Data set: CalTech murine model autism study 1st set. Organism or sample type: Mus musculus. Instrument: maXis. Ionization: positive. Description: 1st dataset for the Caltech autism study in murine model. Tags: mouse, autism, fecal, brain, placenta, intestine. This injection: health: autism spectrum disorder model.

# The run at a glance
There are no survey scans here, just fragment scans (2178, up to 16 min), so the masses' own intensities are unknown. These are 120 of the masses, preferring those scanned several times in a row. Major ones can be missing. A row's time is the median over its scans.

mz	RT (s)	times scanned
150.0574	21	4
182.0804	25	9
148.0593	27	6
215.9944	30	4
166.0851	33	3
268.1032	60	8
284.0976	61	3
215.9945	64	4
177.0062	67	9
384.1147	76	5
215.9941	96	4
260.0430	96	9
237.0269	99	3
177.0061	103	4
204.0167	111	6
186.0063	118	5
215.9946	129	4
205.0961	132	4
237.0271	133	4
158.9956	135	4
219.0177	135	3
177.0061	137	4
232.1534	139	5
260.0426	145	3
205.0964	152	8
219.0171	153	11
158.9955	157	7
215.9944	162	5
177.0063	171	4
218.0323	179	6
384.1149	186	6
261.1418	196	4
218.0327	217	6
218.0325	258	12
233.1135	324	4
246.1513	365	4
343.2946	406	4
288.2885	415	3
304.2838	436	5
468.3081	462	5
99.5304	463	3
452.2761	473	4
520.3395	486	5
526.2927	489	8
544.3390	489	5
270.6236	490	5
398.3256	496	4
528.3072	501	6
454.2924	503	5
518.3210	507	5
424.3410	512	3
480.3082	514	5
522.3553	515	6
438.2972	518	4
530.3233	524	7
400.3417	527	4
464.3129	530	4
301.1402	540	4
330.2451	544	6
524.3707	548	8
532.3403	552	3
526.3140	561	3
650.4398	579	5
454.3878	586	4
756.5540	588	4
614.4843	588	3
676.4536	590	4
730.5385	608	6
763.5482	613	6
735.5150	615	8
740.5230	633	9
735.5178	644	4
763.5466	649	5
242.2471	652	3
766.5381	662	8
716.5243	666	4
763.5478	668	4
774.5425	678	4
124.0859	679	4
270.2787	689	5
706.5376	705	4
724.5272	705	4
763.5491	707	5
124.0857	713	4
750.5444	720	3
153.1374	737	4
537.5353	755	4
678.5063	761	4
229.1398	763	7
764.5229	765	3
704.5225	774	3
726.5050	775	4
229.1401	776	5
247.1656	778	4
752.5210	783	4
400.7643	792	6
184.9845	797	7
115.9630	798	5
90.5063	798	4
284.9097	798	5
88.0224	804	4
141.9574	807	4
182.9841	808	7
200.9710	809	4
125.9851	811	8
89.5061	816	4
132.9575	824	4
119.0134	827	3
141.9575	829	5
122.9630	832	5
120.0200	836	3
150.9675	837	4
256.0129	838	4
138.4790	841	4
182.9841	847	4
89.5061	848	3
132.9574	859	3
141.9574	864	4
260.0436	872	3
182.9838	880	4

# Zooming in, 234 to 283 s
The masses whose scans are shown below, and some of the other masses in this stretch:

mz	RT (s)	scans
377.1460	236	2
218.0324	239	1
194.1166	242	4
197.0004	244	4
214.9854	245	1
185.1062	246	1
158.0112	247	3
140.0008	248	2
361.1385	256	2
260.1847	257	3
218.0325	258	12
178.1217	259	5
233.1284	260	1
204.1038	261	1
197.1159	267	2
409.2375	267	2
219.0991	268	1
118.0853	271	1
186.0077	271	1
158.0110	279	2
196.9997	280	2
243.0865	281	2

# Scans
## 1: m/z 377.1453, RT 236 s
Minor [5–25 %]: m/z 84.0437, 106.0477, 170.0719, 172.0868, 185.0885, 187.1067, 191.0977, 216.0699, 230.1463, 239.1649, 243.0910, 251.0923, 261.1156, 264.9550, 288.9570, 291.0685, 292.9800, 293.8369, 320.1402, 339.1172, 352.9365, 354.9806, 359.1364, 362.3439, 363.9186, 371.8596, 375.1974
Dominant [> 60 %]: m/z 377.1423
Tentatively Riboflavin, Cc1cc2nc3c(=O)[nH]c(=O)nc-3n(CC(O)C(O)C(O)CO)c2cc1C (C17H20N4O6, [M+H]+).

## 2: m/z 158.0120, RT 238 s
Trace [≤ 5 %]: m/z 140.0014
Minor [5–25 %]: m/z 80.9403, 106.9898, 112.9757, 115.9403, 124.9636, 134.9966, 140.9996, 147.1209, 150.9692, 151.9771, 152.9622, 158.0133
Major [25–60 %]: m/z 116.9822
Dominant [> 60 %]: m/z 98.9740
Ion formula probably C2H8NO5S+. This ion alone may not settle the call.

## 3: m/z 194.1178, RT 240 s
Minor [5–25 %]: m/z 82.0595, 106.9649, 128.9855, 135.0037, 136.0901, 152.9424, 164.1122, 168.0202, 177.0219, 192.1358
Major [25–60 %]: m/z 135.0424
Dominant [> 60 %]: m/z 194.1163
Ion formula probably C11H16NO2+.

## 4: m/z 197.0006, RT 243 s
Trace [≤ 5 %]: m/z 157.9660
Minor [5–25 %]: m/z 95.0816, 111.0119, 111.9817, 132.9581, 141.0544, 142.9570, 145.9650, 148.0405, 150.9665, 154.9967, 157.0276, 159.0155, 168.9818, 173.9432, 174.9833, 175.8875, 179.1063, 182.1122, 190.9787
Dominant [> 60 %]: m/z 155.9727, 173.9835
Likely inorganic or metal-containing ion. (p = 0.80)

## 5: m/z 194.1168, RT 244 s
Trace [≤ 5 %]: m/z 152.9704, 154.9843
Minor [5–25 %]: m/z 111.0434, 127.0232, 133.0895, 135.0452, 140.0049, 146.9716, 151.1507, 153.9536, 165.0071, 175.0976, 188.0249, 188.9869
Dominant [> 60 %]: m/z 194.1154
C11H16NO2+; most likely C11H15NO2 as [M+H]+. No structure assigned.

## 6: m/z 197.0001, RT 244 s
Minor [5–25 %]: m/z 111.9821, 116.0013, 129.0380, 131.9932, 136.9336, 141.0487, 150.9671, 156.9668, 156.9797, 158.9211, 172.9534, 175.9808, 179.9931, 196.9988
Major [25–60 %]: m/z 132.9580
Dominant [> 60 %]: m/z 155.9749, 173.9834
Likely inorganic or metal-containing ion. (p = 0.80)

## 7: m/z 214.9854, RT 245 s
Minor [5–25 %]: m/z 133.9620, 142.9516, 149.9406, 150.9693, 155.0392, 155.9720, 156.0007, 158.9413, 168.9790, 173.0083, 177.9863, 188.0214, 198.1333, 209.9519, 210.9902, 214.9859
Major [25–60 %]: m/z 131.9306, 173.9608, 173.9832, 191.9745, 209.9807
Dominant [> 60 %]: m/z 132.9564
Likely inorganic or metal-containing ion. (p = 0.80)

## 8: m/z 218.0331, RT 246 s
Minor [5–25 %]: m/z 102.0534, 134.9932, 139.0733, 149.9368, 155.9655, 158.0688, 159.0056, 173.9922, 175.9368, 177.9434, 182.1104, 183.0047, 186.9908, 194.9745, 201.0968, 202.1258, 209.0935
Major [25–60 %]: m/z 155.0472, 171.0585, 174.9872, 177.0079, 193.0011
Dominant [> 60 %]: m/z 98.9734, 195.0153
Losses from the precursor: CH5N to 186.9908.

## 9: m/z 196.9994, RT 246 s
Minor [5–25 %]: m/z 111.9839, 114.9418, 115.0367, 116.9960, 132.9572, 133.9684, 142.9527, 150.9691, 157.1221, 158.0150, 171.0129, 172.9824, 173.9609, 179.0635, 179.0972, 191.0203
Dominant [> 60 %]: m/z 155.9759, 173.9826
Likely inorganic or metal-containing ion. (p = 0.80)

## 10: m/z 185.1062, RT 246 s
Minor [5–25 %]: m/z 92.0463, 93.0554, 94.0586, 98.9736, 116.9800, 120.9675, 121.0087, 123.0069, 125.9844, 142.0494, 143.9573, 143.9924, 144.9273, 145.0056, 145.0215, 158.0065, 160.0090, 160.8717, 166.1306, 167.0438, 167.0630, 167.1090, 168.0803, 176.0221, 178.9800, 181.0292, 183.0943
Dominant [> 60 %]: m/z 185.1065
Ion formula probably C12H13N2+. This spectrum alone may not be enough to confirm it.

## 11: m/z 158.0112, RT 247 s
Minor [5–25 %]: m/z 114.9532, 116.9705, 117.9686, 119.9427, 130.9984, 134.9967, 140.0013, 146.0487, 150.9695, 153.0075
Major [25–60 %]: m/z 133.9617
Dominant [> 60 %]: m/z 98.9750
Ion formula probably C2H8NO5S+. This ion alone may not settle the call.

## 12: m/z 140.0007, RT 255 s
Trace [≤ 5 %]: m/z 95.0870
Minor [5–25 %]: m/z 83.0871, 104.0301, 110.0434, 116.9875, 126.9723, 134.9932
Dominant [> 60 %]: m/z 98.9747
Likely inorganic or metal-containing ion. (p = 0.80)

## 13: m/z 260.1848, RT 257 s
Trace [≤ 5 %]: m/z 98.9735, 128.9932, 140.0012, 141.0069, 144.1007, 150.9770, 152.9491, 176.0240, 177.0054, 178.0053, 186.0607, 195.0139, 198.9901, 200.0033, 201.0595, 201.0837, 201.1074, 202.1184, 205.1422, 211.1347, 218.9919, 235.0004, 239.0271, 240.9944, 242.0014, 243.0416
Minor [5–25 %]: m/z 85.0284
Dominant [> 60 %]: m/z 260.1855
Ion formula probably C13H26NO4+. (p = 0.87).
Fragment ions: m/z 85.0284 C4H5O2+ | m/z 144.1007 C7H14NO2+ | m/z 205.1422 C10H21O4+ | m/z 260.1855 C13H26NO4+ precursor

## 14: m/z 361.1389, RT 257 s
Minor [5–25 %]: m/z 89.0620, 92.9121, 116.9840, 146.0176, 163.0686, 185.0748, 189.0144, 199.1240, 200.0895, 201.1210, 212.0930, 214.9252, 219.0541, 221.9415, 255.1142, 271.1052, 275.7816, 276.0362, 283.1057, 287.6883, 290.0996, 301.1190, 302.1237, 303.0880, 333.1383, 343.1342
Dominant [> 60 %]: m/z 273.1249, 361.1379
Ion formula probably C18H21N2O6+. A better scan would help confirm this.

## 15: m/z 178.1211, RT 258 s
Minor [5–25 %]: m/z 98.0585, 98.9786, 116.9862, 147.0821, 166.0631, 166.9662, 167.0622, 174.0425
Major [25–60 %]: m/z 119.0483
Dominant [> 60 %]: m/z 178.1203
Ion formula probably C11H16NO+. A better scan would help confirm this.

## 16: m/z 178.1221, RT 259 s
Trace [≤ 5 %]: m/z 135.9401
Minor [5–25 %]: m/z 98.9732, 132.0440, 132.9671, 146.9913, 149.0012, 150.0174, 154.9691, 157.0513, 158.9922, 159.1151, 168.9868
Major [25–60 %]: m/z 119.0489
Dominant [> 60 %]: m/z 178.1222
Ion formula probably C11H16NO+.

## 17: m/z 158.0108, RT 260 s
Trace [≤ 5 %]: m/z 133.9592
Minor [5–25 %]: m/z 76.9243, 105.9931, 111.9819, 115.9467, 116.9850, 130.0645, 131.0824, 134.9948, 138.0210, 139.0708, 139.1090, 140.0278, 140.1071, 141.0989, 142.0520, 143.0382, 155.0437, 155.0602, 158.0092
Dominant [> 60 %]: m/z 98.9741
Ion formula probably C2H8NO5S+. This ion alone may not settle the call.

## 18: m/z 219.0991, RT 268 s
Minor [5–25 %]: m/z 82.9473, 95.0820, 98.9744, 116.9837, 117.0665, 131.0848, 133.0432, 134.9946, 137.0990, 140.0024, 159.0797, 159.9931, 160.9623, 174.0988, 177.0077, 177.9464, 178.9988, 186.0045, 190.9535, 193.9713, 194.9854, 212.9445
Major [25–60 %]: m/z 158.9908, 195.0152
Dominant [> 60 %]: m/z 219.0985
Composition C11H16NaO3+; not identified further. This ion alone may not settle the call. Some main peaks are unassigned, so the spectrum may be mixed.

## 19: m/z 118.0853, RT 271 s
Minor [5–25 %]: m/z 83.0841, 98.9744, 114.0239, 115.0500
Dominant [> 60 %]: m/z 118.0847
Ion formula probably C5H12NO2+. A better scan would help confirm this.

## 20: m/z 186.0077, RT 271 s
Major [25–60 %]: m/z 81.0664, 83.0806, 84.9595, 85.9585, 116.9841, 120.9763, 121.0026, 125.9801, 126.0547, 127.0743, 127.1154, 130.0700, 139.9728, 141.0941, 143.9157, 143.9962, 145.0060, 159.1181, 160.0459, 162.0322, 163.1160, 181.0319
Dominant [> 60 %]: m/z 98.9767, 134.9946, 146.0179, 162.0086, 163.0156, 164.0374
Losses from the precursor: C2H2O to 143.9962.

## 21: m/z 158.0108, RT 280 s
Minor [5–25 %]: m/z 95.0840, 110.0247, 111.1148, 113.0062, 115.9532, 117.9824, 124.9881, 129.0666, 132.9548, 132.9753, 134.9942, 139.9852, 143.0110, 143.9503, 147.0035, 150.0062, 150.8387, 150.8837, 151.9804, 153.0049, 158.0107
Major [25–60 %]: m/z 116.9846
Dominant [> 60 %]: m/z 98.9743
Ion formula probably C2H8NO5S+. This ion alone may not settle the call. (p = 0.86).
Fragment ions: m/z 98.9743 H3O4S+ | m/z 158.0107 C2H8NO5S+ precursor

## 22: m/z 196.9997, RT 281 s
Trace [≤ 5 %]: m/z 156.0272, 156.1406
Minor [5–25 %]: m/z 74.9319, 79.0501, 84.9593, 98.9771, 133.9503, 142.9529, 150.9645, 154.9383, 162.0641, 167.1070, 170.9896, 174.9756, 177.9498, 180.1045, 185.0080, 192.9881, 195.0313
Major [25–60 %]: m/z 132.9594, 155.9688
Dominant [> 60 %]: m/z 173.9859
Ion formula probably C7H5N2O3S+. A better scan would help confirm this. Some main peaks are unassigned, so the spectrum may be mixed.

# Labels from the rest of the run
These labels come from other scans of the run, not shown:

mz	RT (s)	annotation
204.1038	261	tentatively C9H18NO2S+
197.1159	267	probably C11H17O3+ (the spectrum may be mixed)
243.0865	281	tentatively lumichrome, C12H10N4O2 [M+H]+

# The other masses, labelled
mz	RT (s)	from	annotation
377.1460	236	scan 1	tentatively Riboflavin, C17H20N4O6 [M+H]+
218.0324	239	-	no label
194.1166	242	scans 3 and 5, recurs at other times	probably C11H15NO2 [M+H]+ (perhaps background, or a peak's tail)
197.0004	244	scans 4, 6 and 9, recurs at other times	probably an inorganic or metal-containing ion (perhaps background, or a peak's tail)
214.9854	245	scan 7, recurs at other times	probably an inorganic or metal-containing ion (perhaps background, or a peak's tail)
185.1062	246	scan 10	tentatively C12H13N2+
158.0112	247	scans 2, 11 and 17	tentatively C2H8NO5S+
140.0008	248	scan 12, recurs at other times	probably an inorganic or metal-containing ion (perhaps background, or a peak's tail)
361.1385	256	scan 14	tentatively C18H21N2O6+
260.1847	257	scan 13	tentatively C13H26NO4+
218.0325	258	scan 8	no label
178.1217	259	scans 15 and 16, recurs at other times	tentatively C11H16NO+ (perhaps background, or a peak's tail)
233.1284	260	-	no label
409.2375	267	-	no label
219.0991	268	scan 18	probably C11H16NaO3+ (the spectrum may be mixed)
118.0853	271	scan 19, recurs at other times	tentatively C5H12NO2+ (perhaps background, or a peak's tail)
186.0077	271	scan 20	no label
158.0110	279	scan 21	tentatively C2H8NO5S+
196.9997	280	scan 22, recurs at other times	tentatively C7H5N2O3S+ (the spectrum may be mixed) (perhaps background, or a peak's tail)